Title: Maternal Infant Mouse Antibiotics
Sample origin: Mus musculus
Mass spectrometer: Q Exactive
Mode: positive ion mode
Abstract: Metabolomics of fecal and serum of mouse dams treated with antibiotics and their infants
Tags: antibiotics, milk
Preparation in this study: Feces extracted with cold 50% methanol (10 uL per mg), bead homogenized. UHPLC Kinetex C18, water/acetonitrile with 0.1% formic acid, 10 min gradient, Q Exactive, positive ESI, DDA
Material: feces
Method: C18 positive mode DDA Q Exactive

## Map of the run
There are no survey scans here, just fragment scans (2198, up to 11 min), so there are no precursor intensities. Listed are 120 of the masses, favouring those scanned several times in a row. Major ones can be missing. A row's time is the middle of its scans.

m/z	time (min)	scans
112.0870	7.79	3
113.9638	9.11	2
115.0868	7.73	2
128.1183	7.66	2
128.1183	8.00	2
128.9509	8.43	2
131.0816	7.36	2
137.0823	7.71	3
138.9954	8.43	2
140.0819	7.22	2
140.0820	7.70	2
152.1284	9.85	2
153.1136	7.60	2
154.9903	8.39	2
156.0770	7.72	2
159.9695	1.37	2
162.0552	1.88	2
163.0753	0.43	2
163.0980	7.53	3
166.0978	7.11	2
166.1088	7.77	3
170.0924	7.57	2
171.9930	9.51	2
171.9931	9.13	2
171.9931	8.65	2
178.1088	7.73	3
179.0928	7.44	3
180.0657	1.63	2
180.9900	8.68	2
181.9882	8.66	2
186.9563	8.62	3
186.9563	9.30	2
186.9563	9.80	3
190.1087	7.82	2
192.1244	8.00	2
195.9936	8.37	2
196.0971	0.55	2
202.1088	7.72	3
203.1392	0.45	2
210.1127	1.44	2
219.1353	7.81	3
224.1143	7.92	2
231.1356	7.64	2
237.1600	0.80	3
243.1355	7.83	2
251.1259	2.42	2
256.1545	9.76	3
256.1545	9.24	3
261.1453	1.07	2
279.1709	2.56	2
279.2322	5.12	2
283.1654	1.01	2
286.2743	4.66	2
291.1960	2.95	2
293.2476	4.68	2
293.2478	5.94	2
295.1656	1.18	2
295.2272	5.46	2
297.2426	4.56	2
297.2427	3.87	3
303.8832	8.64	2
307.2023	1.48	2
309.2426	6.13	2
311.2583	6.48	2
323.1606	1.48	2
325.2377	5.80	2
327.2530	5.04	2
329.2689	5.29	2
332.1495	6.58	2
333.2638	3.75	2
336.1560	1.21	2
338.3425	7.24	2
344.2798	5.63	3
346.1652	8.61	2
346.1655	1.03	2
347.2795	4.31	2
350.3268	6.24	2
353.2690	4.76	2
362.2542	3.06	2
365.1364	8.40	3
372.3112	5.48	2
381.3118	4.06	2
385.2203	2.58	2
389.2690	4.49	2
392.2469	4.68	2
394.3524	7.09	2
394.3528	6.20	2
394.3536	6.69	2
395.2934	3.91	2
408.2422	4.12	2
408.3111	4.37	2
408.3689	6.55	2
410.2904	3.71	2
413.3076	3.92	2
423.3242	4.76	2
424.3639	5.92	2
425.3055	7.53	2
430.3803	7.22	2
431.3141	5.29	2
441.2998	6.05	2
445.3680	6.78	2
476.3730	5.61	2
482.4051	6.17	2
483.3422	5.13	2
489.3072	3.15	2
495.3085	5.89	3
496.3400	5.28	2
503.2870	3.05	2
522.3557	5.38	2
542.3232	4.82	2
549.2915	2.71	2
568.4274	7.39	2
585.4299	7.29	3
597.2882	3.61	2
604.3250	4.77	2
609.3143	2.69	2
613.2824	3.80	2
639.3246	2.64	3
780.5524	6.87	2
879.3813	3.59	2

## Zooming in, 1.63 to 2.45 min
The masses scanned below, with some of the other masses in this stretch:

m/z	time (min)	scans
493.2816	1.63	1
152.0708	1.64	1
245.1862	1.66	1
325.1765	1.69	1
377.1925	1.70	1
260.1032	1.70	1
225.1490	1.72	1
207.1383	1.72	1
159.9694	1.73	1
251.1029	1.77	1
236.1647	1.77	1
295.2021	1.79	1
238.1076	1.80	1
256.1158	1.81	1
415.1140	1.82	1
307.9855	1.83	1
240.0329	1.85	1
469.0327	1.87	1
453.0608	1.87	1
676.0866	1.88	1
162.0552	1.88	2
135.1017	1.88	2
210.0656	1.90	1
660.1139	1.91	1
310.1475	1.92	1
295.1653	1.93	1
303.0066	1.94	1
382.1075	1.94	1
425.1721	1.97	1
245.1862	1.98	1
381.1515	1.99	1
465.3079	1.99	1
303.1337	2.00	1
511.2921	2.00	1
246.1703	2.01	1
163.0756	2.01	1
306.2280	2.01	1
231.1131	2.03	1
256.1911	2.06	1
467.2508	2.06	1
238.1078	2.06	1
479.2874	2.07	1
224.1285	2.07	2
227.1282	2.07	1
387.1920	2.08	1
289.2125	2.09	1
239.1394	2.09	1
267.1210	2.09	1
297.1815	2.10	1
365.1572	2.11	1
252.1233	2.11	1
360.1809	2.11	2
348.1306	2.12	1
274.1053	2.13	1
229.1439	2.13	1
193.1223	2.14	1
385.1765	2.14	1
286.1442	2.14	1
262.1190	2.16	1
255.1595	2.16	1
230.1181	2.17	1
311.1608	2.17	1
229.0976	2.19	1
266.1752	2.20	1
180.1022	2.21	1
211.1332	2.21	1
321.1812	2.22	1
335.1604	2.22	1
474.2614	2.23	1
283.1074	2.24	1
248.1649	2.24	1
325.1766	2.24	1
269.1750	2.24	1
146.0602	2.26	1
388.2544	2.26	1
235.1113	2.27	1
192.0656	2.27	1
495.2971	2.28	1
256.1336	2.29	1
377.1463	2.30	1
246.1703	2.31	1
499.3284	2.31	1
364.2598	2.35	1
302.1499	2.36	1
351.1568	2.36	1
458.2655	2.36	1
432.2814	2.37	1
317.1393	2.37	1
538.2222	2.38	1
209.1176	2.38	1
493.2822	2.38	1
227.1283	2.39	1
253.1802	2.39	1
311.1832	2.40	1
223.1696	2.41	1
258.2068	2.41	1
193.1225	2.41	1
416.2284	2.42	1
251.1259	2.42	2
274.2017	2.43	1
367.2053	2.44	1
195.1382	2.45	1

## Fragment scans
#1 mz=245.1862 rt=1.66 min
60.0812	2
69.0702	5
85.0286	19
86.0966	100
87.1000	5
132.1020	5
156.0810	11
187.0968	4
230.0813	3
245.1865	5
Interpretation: Level 3: C12H24N2O3 | [M+H]+ | Leucylleucine or isomer | CC(C)CC(N)C(=O)NC(CC(C)C)C(=O)O Ambiguous: H-Leu-Ile-OH (CCC(C)C(NC(=O)C(N)CC(C)C)C(=O)O) fits too. Compound class: Organic acids and derivatives / Carboxylic acids and derivatives.
Peak assignments: 245.1865 = C12H25N2O3+ precursor | 132.1020 = C6H14NO2+ loss of C6H11NO | 86.0966 = C5H12N+ loss of C7H13NO3

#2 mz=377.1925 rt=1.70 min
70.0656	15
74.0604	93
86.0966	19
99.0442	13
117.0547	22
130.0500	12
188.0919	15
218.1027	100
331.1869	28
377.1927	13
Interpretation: Likely formula C16H28N2O8 ([M+H]+, ion C16H29N2O8+). Confidence 0.79.
Peak assignments: 377.1927 = C16H29N2O8+ precursor | 331.1869 = C15H27N2O6+ loss of CH2O2 | 218.1027 = C9H16NO5+ loss of C7H13NO3 | 188.0919 = C8H14NO4+ loss of C8H15NO4 | 130.0500 = C5H8NO3+ | 117.0547 = C5H9O3+ | 99.0442 = C5H7O2+ | 86.0966 = C5H12N+ | 74.0604 = C3H8NO+ | 70.0656 = C4H8N+

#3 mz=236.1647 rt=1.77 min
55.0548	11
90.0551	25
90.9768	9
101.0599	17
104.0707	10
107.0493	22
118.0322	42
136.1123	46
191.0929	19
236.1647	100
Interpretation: Composition C14H22NO2+; not identified further. Confidence 0.90.
Peak assignments: 236.1647 = C14H22NO2+ precursor | 136.1123 = C9H14N+ loss of C5H8O2 | 107.0493 = C7H7O+ loss of C7H15NO | 104.0707 = C4H10NO2+ loss of C10H12 | 101.0599 = C5H9O2+ loss of C9H13N | 90.0551 = C3H8NO2+ loss of C11H14 | 55.0548 = C4H7+ loss of C10H15NO2

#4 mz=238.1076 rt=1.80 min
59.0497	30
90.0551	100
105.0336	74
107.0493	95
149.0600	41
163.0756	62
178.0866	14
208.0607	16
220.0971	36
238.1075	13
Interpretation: Composition C12H16NO4+; not identified further. Confidence 1.00.
Peak assignments: 238.1075 = C12H16NO4+ precursor | 220.0971 = C12H14NO3+ loss of H2O | 208.0607 = C10H10NO4+ loss of C2H6 | 178.0866 = C10H12NO2+ loss of C2H4O2 | 163.0756 = C10H11O2+ loss of C2H5NO2 | 149.0600 = C9H9O2+ loss of C3H7NO2 | 107.0493 = C7H7O+ loss of C5H9NO3 | 105.0336 = C7H5O+ loss of C5H11NO3 | 90.0551 = C3H8NO2+ loss of C9H8O2 | 59.0497 = C3H7O+ loss of C9H9NO3

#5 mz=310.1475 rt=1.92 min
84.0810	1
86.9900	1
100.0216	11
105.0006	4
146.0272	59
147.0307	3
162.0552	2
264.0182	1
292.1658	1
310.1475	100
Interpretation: C16H24NO3S+ fits the precursor's mass; [M+H]+ of C16H23NO3S. Structure not assigned.
Peak assignments: 310.1475 = C16H24NO3S+ precursor | 146.0272 = C5H8NO2S+ loss of C11H16O | 105.0006 = C3H5O2S+ | 100.0216 = C4H6NS+

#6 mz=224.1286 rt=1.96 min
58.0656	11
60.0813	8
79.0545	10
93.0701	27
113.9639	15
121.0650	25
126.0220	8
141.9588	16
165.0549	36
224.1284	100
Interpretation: Composition C12H18NO3+; not identified further. Confidence 1.00.
Peak assignments: 224.1284 = C12H18NO3+ precursor | 165.0549 = C9H9O3+ loss of C3H9N | 121.0650 = C8H9O+ loss of C4H9NO2 | 93.0701 = C7H9+ loss of C5H9NO3 | 79.0545 = C6H7+ loss of C6H11NO3 | 60.0813 = C3H10N+ loss of C9H8O3 | 58.0656 = C3H8N+ loss of C9H10O3

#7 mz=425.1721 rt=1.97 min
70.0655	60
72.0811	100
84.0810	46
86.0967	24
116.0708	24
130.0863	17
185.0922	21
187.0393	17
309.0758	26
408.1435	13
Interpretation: By mass alone: 130.0863 C6H12NO2+, 116.0708 C5H10NO2+, 86.0967 C5H12N+, 84.0810 C5H10N+, 72.0811 C4H10N+, 70.0655 C4H8N+. Candidate ion formulas, none certain: C23H25N2O6+, score 0.29.

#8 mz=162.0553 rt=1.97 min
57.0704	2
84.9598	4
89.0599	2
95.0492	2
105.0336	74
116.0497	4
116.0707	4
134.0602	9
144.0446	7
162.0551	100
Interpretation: Composition C9H8NO2+; not identified further. Confidence 1.00.
Peak assignments: 162.0551 = C9H8NO2+ precursor | 144.0446 = C9H6NO+ loss of H2O | 134.0602 = C8H8NO+ loss of CO | 116.0497 = C8H6N+ loss of CH2O2 | 105.0336 = C7H5O+ loss of C2H3NO

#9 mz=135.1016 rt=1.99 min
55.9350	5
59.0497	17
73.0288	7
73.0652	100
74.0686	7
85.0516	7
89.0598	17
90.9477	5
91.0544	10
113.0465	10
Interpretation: Likely formula C6H14O3 ([M+H]+, ion C6H15O3+). Confidence 0.98. Likely class: Organooxygen compounds.
Peak assignments: 89.0598 = C4H9O2+ loss of C2H6O | 73.0652 = C4H9O+ loss of C2H6O2 | 73.0288 = C3H5O2+ | 59.0497 = C3H7O+ loss of C3H8O2

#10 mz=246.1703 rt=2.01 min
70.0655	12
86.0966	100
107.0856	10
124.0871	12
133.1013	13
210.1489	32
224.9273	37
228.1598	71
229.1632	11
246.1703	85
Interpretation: Composition C12H24NO4+; not identified further. Confidence 0.97.
Peak assignments: 246.1703 = C12H24NO4+ precursor | 228.1598 = C12H22NO3+ loss of H2O | 210.1489 = C12H20NO2+ loss of 2 H2O | 133.1013 = C10H13+ | 107.0856 = C8H11+ | 86.0966 = C5H12N+ loss of C7H12O4 | 70.0655 = C4H8N+ loss of C8H16O4

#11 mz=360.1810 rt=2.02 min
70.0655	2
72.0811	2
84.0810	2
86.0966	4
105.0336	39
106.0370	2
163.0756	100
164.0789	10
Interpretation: Composition C20H26NO5+; not identified further. Confidence 0.92. Likely class: Benzene and substituted derivatives.
Peak assignments: 163.0756 = C10H11O2+ loss of C10H15NO3 | 105.0336 = C7H5O+

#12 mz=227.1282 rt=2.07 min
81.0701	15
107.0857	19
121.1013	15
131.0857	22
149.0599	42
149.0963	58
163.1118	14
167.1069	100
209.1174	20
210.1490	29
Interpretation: Composition C12H19O4+; not identified further. Confidence 1.00.
Peak assignments: 209.1174 = C12H17O3+ loss of H2O | 167.1069 = C10H15O2+ loss of C2H4O2 | 163.1118 = C11H15O+ loss of CH2O2 + H2O | 149.0963 = C10H13O+ loss of C2H6O3 | 149.0599 = C9H9O2+ | 131.0857 = C10H11+ | 107.0857 = C8H11+ loss of C4H8O4 | 81.0701 = C6H9+ loss of C6H10O4

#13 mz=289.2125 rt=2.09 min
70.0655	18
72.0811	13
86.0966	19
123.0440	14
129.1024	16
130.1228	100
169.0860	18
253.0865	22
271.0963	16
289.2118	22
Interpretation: Composition C14H29N2O4+; not identified further. Another ion of the same compound would help confirm this. Confidence 0.93.
Peak assignments: 289.2118 = C14H29N2O4+ precursor | 130.1228 = C7H16NO+ loss of C7H13NO3 | 129.1024 = C6H13N2O+ loss of C8H16O3 | 123.0440 = C7H7O2+ | 86.0966 = C5H12N+ | 72.0811 = C4H10N+ | 70.0655 = C4H8N+

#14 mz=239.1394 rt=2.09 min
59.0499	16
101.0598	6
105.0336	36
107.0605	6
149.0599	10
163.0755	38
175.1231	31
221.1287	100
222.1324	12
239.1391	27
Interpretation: Composition C12H19N2O3+; not identified further. Confidence 0.91.
Candidates for C12H15NO3 [M+NH4]+, with the chance of each: Carbofuran, CNC(=O)Oc1cccc2c1OC(C)(C)C2: 0.16 | none of these: 0.84
Peak assignments: 239.1391 = C12H19N2O3+ precursor | 221.1287 = C12H17N2O2+ loss of H2O | 175.1231 = C11H15N2+ loss of CH2O2 + H2O | 163.0755 = C10H11O2+ loss of C2H8N2O | 149.0599 = C9H9O2+ loss of C3H10N2O | 107.0605 = C6H7N2+ loss of C6H12O3 | 105.0336 = C7H5O+ loss of C5H14N2O2 | 101.0598 = C5H9O2+ loss of C7H10N2O | 59.0499 = C3H7O+ loss of C9H12N2O2

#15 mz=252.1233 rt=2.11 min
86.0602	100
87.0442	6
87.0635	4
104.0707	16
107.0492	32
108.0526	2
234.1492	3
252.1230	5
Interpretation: Likely formula C13H17NO4 ([M+H]+, ion C13H18NO4+). Confidence 0.98. Likely class: Carboxylic acids and derivatives.
Candidates for C13H17NO4 [M+H]+, with the chance of each: O=C(O)CCCNC(=O)CCc1ccc(O)cc1 (in silico): 0.21 | none of these: 0.79
Peak assignments: 252.1230 = C13H18NO4+ precursor | 107.0492 = C7H7O+ loss of C6H11NO3 | 104.0707 = C4H10NO2+ loss of C9H8O2 | 87.0442 = C4H7O2+ loss of C9H11NO2 | 86.0602 = C4H8NO+ loss of C9H10O3

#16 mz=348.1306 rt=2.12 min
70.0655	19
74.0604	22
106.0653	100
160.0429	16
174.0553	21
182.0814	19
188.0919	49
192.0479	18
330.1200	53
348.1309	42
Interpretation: The ion is best explained as C15H18N5O5+.
Peak assignments: 348.1309 = C15H18N5O5+ precursor | 330.1200 = C15H16N5O4+ loss of H2O | 188.0919 = C8H14NO4+ loss of C7H4N4O | 182.0814 = C9H12NO3+ loss of C6H6N4O2 | 174.0553 = C10H8NO2+ loss of C5H10N4O3 | 106.0653 = C7H8N+ | 74.0604 = C3H8NO+ | 70.0655 = C4H8N+

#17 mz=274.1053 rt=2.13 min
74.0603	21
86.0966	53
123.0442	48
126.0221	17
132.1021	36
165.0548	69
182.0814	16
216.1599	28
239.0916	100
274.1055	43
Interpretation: Appears at about the same time as scan 15, and the two masses fit one molecule, C13H17NO4, as [M+H]+ there and [M+Na]+ here. The ion is then C13H17NNaO4+.
Peak assignments: 274.1055 = C13H17NNaO4+ precursor | 182.0814 = C9H12NO3+ loss of C4H5NaO | 165.0548 = C9H9O3+ loss of C4H8NNaO | 132.1021 = C6H14NO2+ loss of C7H3NaO2 | 123.0442 = C7H7O2+ loss of C6H10NNaO2 | 86.0966 = C5H12N+ loss of C8H5NaO4 | 74.0603 = C3H8NO+

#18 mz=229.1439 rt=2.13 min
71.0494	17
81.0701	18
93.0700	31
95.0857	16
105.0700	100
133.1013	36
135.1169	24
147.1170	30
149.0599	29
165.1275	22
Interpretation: Likely formula C12H20O4 ([M+H]+, ion C12H21O4+). Confidence 0.97.
Peak assignments: 165.1275 = C11H17O+ loss of CH2O2 + H2O | 149.0599 = C9H9O2+ | 147.1170 = C11H15+ | 135.1169 = C10H15+ loss of C2H6O4 | 133.1013 = C10H13+ | 105.0700 = C8H9+ | 95.0857 = C7H11+ loss of C5H10O4 | 93.0700 = C7H9+ loss of C5H12O4 | 81.0701 = C6H9+ loss of C6H12O4 | 71.0494 = C4H7O+ loss of C8H14O3

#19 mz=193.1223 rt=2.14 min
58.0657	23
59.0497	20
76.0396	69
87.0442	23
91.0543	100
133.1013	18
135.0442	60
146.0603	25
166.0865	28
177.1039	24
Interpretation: Composition C12H17O2+; not identified further. Confidence 0.99. Likely class: Benzene and substituted derivatives.
Candidates for C12H16O2 [M+H]+, with the chance of each: Dimethylbenzylcarbinyl acetate, CC(=O)OC(C)(C)Cc1ccccc1: 0.25 | 3-Phenylpropyl propanoate, CCC(=O)OCCCc1ccccc1: 0.09 | Benzyl isovalerate, CC(C)CC(=O)OCc1ccccc1: 0.08 | Ethyl 4-phenylbutanoate, CCOC(=O)CCCc1ccccc1: 0.07 | none of these: 0.51
Peak assignments: 135.0442 = C8H7O2+ loss of C4H10 | 133.1013 = C10H13+ loss of C2H4O2 | 91.0543 = C7H7+ loss of C5H10O2 | 87.0442 = C4H7O2+ loss of C8H10 | 59.0497 = C3H7O+ loss of C9H10O

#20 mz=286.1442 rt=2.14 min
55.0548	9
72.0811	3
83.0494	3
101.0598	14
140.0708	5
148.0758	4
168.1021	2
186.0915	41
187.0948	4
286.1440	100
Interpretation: Composition C17H20NO3+; not identified further. Confidence 1.00.
Peak assignments: 286.1440 = C17H20NO3+ precursor | 186.0915 = C12H12NO+ loss of C5H8O2 | 168.1021 = C9H14NO2+ loss of C8H6O | 148.0758 = C9H10NO+ loss of C8H10O2 | 140.0708 = C7H10NO2+ loss of C10H10O | 101.0598 = C5H9O2+ loss of C12H11NO | 83.0494 = C5H7O+ | 72.0811 = C4H10N+ | 55.0548 = C4H7+

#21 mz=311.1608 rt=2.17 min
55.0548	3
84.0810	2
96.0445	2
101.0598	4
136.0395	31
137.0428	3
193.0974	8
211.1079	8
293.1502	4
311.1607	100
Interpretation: C15H23N2O5+ fits the precursor's mass; [M+H]+ of C15H22N2O5. Structure not assigned.
Peak assignments: 311.1607 = C15H23N2O5+ precursor | 293.1502 = C15H21N2O4+ loss of H2O | 211.1079 = C10H15N2O3+ loss of C5H8O2 | 193.0974 = C10H13N2O2+ loss of C5H10O3 | 136.0395 = C7H6NO2+ loss of C8H17NO3 | 101.0598 = C5H9O2+ | 96.0445 = C5H6NO+ | 84.0810 = C5H10N+ | 55.0548 = C4H7+

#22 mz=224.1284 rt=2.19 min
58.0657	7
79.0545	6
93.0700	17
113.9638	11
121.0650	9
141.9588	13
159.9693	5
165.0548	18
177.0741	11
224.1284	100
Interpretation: Composition C12H18NO3+; not identified further. Confidence 0.98.
Peak assignments: 224.1284 = C12H18NO3+ precursor | 165.0548 = C9H9O3+ loss of C3H9N | 121.0650 = C8H9O+ loss of C4H9NO2 | 93.0700 = C7H9+ loss of C5H9NO3 | 79.0545 = C6H7+ loss of C6H11NO3 | 58.0657 = C3H8N+ loss of C9H10O3

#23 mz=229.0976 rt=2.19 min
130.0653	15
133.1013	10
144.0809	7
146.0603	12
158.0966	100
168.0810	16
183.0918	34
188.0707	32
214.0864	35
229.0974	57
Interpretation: Composition C13H13N2O2+; not identified further. Confidence 1.00.
Peak assignments: 229.0974 = C13H13N2O2+ precursor | 188.0707 = C11H10NO2+ loss of C2H3N | 183.0918 = C12H11N2+ loss of CH2O2 | 168.0810 = C12H10N+ loss of CH3NO2 | 158.0966 = C11H12N+ loss of C2HNO2 | 146.0603 = C9H8NO+ loss of C4H5NO | 144.0809 = C10H10N+ loss of C3H3NO2 | 133.1013 = C10H13+ loss of C3N2O2 | 130.0653 = C9H8N+ loss of C4H5NO2

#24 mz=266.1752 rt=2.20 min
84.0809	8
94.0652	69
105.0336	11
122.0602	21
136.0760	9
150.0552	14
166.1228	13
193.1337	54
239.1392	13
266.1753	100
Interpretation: Composition C15H24NO3+; not identified further. Confidence 0.99.
Peak assignments: 266.1753 = C15H24NO3+ precursor | 166.1228 = C10H16NO+ loss of C5H8O2 | 150.0552 = C8H8NO2+ loss of C7H16O | 136.0760 = C8H10NO+ loss of C7H14O2 | 122.0602 = C7H8NO+ loss of C8H16O2 | 105.0336 = C7H5O+ loss of C8H19NO2 | 94.0652 = C6H8N+ loss of C9H16O3 | 84.0809 = C5H10N+ loss of C10H14O3

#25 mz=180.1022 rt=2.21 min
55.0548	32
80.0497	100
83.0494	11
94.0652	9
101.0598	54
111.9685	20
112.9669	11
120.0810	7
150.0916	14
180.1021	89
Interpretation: Composition C10H14NO2+; not identified further. Confidence 0.99.
Candidates for C10H14NO2 [M]+, with the chance of each: carboxybutylpyridinium, O=C(O)CCCC[n+]1ccccc1: 0.16 | none of these: 0.84
Peak assignments: 180.1021 = C10H14NO2+ precursor | 150.0916 = C9H12NO+ loss of CH2O | 120.0810 = C8H10N+ loss of C2H4O2 | 101.0598 = C5H9O2+ loss of C5H5N | 94.0652 = C6H8N+ loss of C4H6O2 | 83.0494 = C5H7O+ loss of C5H7NO | 80.0497 = C5H6N+ loss of C5H8O2 | 55.0548 = C4H7+ loss of C6H7NO2

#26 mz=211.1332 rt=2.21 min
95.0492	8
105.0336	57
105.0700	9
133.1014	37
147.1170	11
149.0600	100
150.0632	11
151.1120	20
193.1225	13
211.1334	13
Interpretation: Appears at about the same time as scan 18, and together they fit one molecule, C12H20O4, as [M+H]+ there and [M+H-H2O]+ here. So this ion is probably C12H19O3+.
Peak assignments: 211.1334 = C12H19O3+ precursor | 193.1225 = C12H17O2+ loss of H2O | 151.1120 = C10H15O+ loss of C2H4O2 | 149.0600 = C9H9O2+ | 147.1170 = C11H15+ loss of CH2O2 + H2O | 133.1014 = C10H13+ loss of C2H6O3 | 105.0700 = C8H9+ loss of C4H10O3 | 105.0336 = C7H5O+ | 95.0492 = C6H7O+ loss of C6H12O2

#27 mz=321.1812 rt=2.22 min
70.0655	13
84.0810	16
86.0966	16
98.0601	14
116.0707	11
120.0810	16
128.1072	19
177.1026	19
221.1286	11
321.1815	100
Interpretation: Ion formula probably C17H25N2O4+. Confidence 0.68.
Peak assignments: 321.1815 = C17H25N2O4+ precursor | 221.1286 = C12H17N2O2+ loss of C5H8O2 | 177.1026 = C10H13N2O+ loss of C7H12O3 | 128.1072 = C7H14NO+ loss of C10H11NO3 | 120.0810 = C8H10N+ | 116.0707 = C5H10NO2+ | 98.0601 = C5H8NO+ | 86.0966 = C5H12N+ | 84.0810 = C5H10N+ | 70.0655 = C4H8N+

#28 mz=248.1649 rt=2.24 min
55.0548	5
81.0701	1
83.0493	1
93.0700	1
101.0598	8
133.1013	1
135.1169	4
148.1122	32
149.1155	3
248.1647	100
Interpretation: Composition C15H22NO2+; not identified further. Confidence 0.99.
Peak assignments: 248.1647 = C15H22NO2+ precursor | 148.1122 = C10H14N+ loss of C5H8O2 | 135.1169 = C10H15+ loss of C5H7NO2 | 133.1013 = C10H13+ loss of C5H9NO2 | 101.0598 = C5H9O2+ loss of C10H13N | 83.0493 = C5H7O+ loss of C10H15NO | 55.0548 = C4H7+ loss of C11H15NO2

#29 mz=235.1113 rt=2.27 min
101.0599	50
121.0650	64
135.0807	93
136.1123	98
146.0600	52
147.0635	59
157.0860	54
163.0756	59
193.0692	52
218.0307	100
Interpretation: By mass alone: 157.0860 C8H13O3+, 135.0807 C9H11O+, 121.0650 C8H9O+, 101.0599 C5H9O2+.

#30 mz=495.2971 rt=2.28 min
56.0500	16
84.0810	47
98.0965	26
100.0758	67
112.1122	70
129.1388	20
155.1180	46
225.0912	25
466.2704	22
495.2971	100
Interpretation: Likely formula C28H38N4O4 ([M+H]+, ion C28H39N4O4+). Confidence 0.95. Likely class: Macrolactams.
Candidates for C28H38N4O4 [M+H]+, with the chance of each: O=C1CC2NCCCNCCCCN(CCCN1)C(=O)CCc1ccc(O)c(c1)Oc1ccc2cc1 (in silico): 0.17 | O=C1CC2NCCCNCCCCN(CCCN1)C(=O)C(Cc1ccc(O)cc1)c1cc2ccc1O (in silico): 0.03 | none of these: 0.80
Peak assignments: 495.2971 = C28H39N4O4+ precursor | 466.2704 = C27H36N3O4+ loss of CH3N | 225.0912 = C15H13O2+ | 155.1180 = C8H15N2O+ | 129.1388 = C7H17N2+ | 112.1122 = C7H14N+ | 100.0758 = C5H10NO+ | 98.0965 = C6H12N+ | 84.0810 = C5H10N+ | 56.0500 = C3H6N+

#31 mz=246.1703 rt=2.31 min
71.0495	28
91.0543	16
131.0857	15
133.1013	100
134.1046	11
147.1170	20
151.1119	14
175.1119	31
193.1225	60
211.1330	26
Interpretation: Likely formula C12H20O4 ([M+NH4]+, ion C12H24NO4+). Confidence 0.98.
Candidates for C12H20O4 [M+NH4]+, with the chance of each: 11-hydroxy-9,10-dihydrojasmonic acid, CC(O)CCCC1C(=O)CCC1CC(=O)O: 0.19 | 12-hydroxy-9,10-dihydrojasmonic acid, O=C(O)CC1CCC(=O)C1CCCCCO: 0.03 | none of these: 0.78
Peak assignments: 211.1330 = C12H19O3+ loss of H2O + NH3 | 193.1225 = C12H17O2+ loss of 2 H2O + NH3 | 175.1119 = C12H15O+ | 151.1119 = C10H15O+ | 147.1170 = C11H15+ | 133.1013 = C10H13+ | 131.0857 = C10H11+ | 91.0543 = C7H7+ | 71.0495 = C4H7O+ loss of C8H17NO3

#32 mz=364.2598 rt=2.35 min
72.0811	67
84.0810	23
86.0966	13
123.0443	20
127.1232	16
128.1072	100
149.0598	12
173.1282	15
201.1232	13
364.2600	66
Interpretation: Likely formula C20H33N3O3 ([M+H]+, ion C20H34N3O3+). Confidence 0.71.
Peak assignments: 364.2600 = C20H34N3O3+ precursor | 201.1232 = C9H17N2O3+ loss of C11H17N | 173.1282 = C8H17N2O2+ loss of C12H17NO | 149.0598 = C9H9O2+ | 128.1072 = C7H14NO+ | 127.1232 = C7H15N2+ | 123.0443 = C7H7O2+ | 86.0966 = C5H12N+ | 84.0810 = C5H10N+ | 72.0811 = C4H10N+

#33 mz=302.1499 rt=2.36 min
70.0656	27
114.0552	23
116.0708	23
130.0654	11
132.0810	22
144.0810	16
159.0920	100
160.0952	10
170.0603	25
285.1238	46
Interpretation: [M+H]+ of C16H19N3O3. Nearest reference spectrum trp-pro, NC(Cc1c[nH]c2ccccc12)C(=O)N1CCCC1C(=O)O; the fit is partial, so an isomer is as likely. Compound class: Organic acids and derivatives > Carboxylic acids and derivatives.
Peak assignments: 285.1238 = C16H17N2O3+ loss of NH3 | 170.0603 = C11H8NO+ loss of C5H12N2O2 | 159.0920 = C10H11N2+ loss of C6H9NO3 | 144.0810 = C10H10N+ loss of C6H10N2O3 | 132.0810 = C9H10N+ loss of C7H10N2O3

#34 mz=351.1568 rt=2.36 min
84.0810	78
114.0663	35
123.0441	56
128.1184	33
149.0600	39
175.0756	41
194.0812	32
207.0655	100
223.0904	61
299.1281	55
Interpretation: By mass alone: 128.1184 C6H14N3+, 123.0441 C7H7O2+, 114.0663 C4H8N3O+, 84.0810 C5H10N+.

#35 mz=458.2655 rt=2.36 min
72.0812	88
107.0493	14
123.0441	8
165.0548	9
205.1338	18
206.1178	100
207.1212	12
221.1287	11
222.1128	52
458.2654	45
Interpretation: Likely formula C25H35N3O5 ([M+H]+, ion C25H36N3O5+). Confidence 0.99. Likely class: Phenols.
Candidates for C25H35N3O5 [M+H]+, with the chance of each: NCCCCN(CCCNC(=O)CCc1ccc(O)cc1)C(=O)CCc1ccc(O)c(O)c1 (in silico): 0.10 | NCCCCN(CCCNC(=O)CCc1ccc(O)c(O)c1)C(=O)CCc1ccc(O)cc1 (in silico): 0.06 | none of these: 0.84
Peak assignments: 458.2654 = C25H36N3O5+ precursor | 222.1128 = C12H16NO3+ | 221.1287 = C12H17N2O2+ | 206.1178 = C12H16NO2+ | 205.1338 = C12H17N2O+ | 165.0548 = C9H9O3+ | 123.0441 = C7H7O2+ | 107.0493 = C7H7O+ | 72.0812 = C4H10N+

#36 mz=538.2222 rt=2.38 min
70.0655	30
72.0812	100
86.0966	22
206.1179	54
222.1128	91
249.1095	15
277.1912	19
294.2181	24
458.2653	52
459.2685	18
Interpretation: Likely formula C25H35N3O8S ([M+H]+, ion C25H36N3O8S+). Confidence 0.91.
Peak assignments: 458.2653 = C25H36N3O5+ loss of SO3 | 294.2181 = C16H28N3O2+ | 277.1912 = C16H25N2O2+ | 222.1128 = C12H16NO3+ | 206.1179 = C12H16NO2+ | 86.0966 = C5H12N+ | 72.0812 = C4H10N+ | 70.0655 = C4H8N+

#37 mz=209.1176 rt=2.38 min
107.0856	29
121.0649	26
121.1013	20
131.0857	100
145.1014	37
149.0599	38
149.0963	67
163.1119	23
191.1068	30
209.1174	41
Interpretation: Composition C12H17O3+; not identified further. Confidence 1.00.
Peak assignments: 209.1174 = C12H17O3+ precursor | 191.1068 = C12H15O2+ loss of H2O | 163.1119 = C11H15O+ loss of CH2O2 | 149.0963 = C10H13O+ loss of C2H4O2 | 149.0599 = C9H9O2+ loss of C3H8O | 145.1014 = C11H13+ loss of CH2O2 + H2O | 131.0857 = C10H11+ loss of C2H6O3 | 121.0649 = C8H9O+ loss of C4H8O2 | 107.0856 = C8H11+ loss of C4H6O3

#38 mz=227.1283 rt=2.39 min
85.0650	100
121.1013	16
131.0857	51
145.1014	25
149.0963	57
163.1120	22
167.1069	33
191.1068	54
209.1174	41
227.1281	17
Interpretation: Formula C12H18O4, ion [M+H]+. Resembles 12-hydroxyjasmonic acid (O=C(O)CC1CCC(=O)C1CC=CCCO) but not peak for peak; possibly an isomer. Class: Lipids and lipid-like molecules / Fatty Acyls.
Peak assignments: 227.1281 = C12H19O4+ precursor | 209.1174 = C12H17O3+ loss of H2O | 191.1068 = C12H15O2+ loss of 2 H2O | 167.1069 = C10H15O2+ loss of C2H4O2 | 163.1120 = C11H15O+ loss of CH2O2 + H2O | 149.0963 = C10H13O+ loss of C2H6O3 | 145.1014 = C11H13+ | 131.0857 = C10H11+ | 85.0650 = C5H9O+ loss of C7H10O3

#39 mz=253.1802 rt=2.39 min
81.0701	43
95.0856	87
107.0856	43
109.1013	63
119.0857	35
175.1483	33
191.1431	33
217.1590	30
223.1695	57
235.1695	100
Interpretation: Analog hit: 5-hydroxyculmorin | CC1(C)C(O)CCC2(C)C3C(O)CC2(C)C(O)C31 | [M+H-H2O]+ | delta +15.9949 | +O. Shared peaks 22, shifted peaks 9. That gives C15H25O3+. Treat the relationship as a lead only.
Peak assignments: 235.1695 = C15H23O2+ loss of H2O | 217.1590 = C15H21O+ loss of 2 H2O | 191.1431 = C13H19O+ loss of C2H6O2 | 175.1483 = C13H19+ loss of C2H6O3 | 119.0857 = C9H11+ loss of C6H14O3 | 109.1013 = C8H13+ loss of C7H12O3 | 107.0856 = C8H11+ loss of C7H14O3 | 95.0856 = C7H11+ loss of C8H14O3 | 81.0701 = C6H9+ loss of C9H16O3

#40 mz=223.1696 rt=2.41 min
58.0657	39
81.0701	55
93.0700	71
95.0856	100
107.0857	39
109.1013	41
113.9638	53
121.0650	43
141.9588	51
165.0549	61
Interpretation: Composition C14H23O2+; not identified further. Confidence 0.99.
Candidates for C14H22O2 [M+H]+, with the chance of each: 14-methyl-1-oxacyclotetradeca-3,5-dien-2-one, CC1CCCCCCCC=CC=CC(=O)O1: 0.05 | 13-ethyl-1-oxacyclotrideca-6,9-dien-2-one, CCC1CCC=CCC=CCCCC(=O)O1: 0.04 | none of these: 0.91
Peak assignments: 121.0650 = C8H9O+ loss of C6H14O | 109.1013 = C8H13+ loss of C6H10O2 | 107.0857 = C8H11+ loss of C6H12O2 | 95.0856 = C7H11+ loss of C7H12O2 | 93.0700 = C7H9+ loss of C7H14O2 | 81.0701 = C6H9+ loss of C8H14O2

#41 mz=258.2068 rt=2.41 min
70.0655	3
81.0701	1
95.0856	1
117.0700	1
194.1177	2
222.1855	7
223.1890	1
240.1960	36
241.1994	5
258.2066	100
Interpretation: Composition C14H28NO3+; not identified further. Confidence 1.00.
Peak assignments: 258.2066 = C14H28NO3+ precursor | 240.1960 = C14H26NO2+ loss of H2O | 222.1855 = C14H24NO+ loss of 2 H2O | 70.0655 = C4H8N+ loss of C10H20O3

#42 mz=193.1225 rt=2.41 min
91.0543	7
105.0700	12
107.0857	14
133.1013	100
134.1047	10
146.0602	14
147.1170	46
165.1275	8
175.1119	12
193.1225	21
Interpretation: Composition C12H17O2+; not identified further. Confidence 1.00.
Peak assignments: 193.1225 = C12H17O2+ precursor | 175.1119 = C12H15O+ loss of H2O | 165.1275 = C11H17O+ loss of CO | 147.1170 = C11H15+ loss of CH2O2 | 133.1013 = C10H13+ loss of C2H4O2 | 107.0857 = C8H11+ loss of C4H6O2 | 105.0700 = C8H9+ loss of C4H8O2 | 91.0543 = C7H7+ loss of C5H10O2

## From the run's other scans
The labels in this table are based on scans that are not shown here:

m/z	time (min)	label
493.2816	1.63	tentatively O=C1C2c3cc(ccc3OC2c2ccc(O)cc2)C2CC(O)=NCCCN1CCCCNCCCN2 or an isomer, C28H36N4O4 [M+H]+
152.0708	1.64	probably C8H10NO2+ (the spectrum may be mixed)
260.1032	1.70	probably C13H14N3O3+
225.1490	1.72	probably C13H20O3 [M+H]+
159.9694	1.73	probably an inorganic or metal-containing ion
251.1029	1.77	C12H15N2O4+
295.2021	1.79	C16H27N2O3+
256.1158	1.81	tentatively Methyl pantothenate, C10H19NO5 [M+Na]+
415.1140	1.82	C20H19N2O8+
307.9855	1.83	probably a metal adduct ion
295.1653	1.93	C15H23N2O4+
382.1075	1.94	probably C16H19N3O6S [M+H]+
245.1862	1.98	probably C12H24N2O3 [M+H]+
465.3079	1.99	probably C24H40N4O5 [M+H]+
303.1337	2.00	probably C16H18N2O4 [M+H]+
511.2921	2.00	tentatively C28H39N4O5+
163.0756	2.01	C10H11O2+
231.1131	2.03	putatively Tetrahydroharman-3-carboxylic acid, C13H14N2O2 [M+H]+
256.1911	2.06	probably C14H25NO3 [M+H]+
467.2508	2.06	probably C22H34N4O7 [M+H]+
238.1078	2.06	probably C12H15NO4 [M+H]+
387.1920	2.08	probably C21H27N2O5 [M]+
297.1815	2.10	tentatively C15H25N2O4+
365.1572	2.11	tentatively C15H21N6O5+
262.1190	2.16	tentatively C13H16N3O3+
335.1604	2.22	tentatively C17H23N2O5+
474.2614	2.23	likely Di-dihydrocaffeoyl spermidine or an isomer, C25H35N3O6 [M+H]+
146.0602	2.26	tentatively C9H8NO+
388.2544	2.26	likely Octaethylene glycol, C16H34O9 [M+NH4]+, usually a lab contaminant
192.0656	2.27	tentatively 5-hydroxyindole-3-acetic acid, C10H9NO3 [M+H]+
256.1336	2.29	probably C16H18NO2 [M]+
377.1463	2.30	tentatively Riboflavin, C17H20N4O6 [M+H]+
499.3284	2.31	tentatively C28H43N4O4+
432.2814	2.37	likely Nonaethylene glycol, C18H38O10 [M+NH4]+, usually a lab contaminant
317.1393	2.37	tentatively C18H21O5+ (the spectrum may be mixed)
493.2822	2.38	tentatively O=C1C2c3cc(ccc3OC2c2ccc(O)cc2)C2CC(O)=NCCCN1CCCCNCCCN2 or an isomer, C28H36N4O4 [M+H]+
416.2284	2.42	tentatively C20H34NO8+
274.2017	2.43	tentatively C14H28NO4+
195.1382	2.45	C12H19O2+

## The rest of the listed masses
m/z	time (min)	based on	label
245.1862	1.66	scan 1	tentatively Leucylleucine or an isomer, C12H24N2O3 [M+H]+
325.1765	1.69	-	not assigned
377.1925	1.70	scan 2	probably C16H28N2O8 [M+H]+
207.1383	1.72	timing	probably [M+H-H2O]+ of the molecule that gives 225.1490 (C13H20O3)
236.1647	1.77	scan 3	C14H22NO2+
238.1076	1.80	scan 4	C12H16NO4+
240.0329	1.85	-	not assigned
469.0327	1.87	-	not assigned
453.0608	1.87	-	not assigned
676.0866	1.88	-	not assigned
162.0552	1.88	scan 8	C9H8NO2+
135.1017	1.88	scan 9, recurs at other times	probably C6H14O3 [M+H]+ (perhaps background, or a peak's tail)
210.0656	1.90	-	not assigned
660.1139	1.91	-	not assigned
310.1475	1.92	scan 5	probably C16H23NO3S [M+H]+
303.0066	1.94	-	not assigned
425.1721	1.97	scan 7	not assigned
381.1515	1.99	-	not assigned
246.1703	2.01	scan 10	C12H24NO4+
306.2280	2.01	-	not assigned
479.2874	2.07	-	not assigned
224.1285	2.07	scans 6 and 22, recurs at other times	C12H18NO3+ (perhaps background, or a peak's tail)
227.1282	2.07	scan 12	C12H19O4+
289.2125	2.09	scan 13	probably C14H29N2O4+
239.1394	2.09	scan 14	C12H19N2O3+
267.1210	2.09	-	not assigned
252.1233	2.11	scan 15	probably C13H17NO4 [M+H]+
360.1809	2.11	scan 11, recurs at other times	C20H26NO5+ (perhaps background, or a peak's tail)
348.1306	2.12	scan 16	C15H18N5O5+
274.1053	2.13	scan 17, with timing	probably [M+Na]+ of the molecule that gives 252.1233 (C13H17NO4)
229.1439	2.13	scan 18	probably C12H20O4 [M+H]+
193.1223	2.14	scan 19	C12H17O2+
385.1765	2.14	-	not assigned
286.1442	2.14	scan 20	C17H20NO3+
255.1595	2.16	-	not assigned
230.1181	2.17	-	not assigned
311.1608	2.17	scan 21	probably C15H22N2O5 [M+H]+
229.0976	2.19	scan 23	C13H13N2O2+
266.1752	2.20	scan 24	C15H24NO3+
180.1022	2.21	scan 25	C10H14NO2+
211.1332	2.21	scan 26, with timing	probably [M+H-H2O]+ of the molecule that gives 229.1439 (C12H20O4)
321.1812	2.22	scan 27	tentatively C17H25N2O4+
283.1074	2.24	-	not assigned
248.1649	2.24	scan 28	C15H22NO2+
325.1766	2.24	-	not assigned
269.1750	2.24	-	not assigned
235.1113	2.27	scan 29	not assigned
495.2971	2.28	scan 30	probably C28H38N4O4 [M+H]+
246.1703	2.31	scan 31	probably C12H20O4 [M+NH4]+
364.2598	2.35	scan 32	probably C20H33N3O3 [M+H]+
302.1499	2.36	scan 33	tentatively trp-pro or an isomer, C16H19N3O3 [M+H]+
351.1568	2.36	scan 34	not assigned
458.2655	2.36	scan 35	probably C25H35N3O5 [M+H]+
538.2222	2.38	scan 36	probably C25H35N3O8S [M+H]+
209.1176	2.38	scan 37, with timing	probably [M+H-H2O]+ of the molecule that gives 227.1283 (tentatively 12-hydroxyjasmonic acid or an isomer)
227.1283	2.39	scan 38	tentatively 12-hydroxyjasmonic acid or an isomer, C12H18O4 [M+H]+
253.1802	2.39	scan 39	C15H25O3+
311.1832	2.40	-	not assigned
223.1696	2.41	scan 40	C14H23O2+
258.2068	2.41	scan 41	C14H28NO3+
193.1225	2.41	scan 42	C12H17O2+
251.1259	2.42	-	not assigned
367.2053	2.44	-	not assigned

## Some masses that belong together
- At 1.72 min, 2 masses probably come from one molecule, C13H20O3: 225.1490 [M+H]+ and 207.1383 [M+H-H2O]+.
- At 2.11 min, 2 masses probably come from one molecule, C13H17NO4: 252.1233 [M+H]+ and 274.1053 [M+Na]+.
- At 2.13 min, 2 masses probably come from one molecule, C12H20O4: 229.1439 [M+H]+ and 211.1332 [M+H-H2O]+.
- At 2.39 min, 2 masses probably come from one molecule, tentatively 12-hydroxyjasmonic acid or an isomer (C12H18O4): 227.1283 [M+H]+ and 209.1176 [M+H-H2O]+.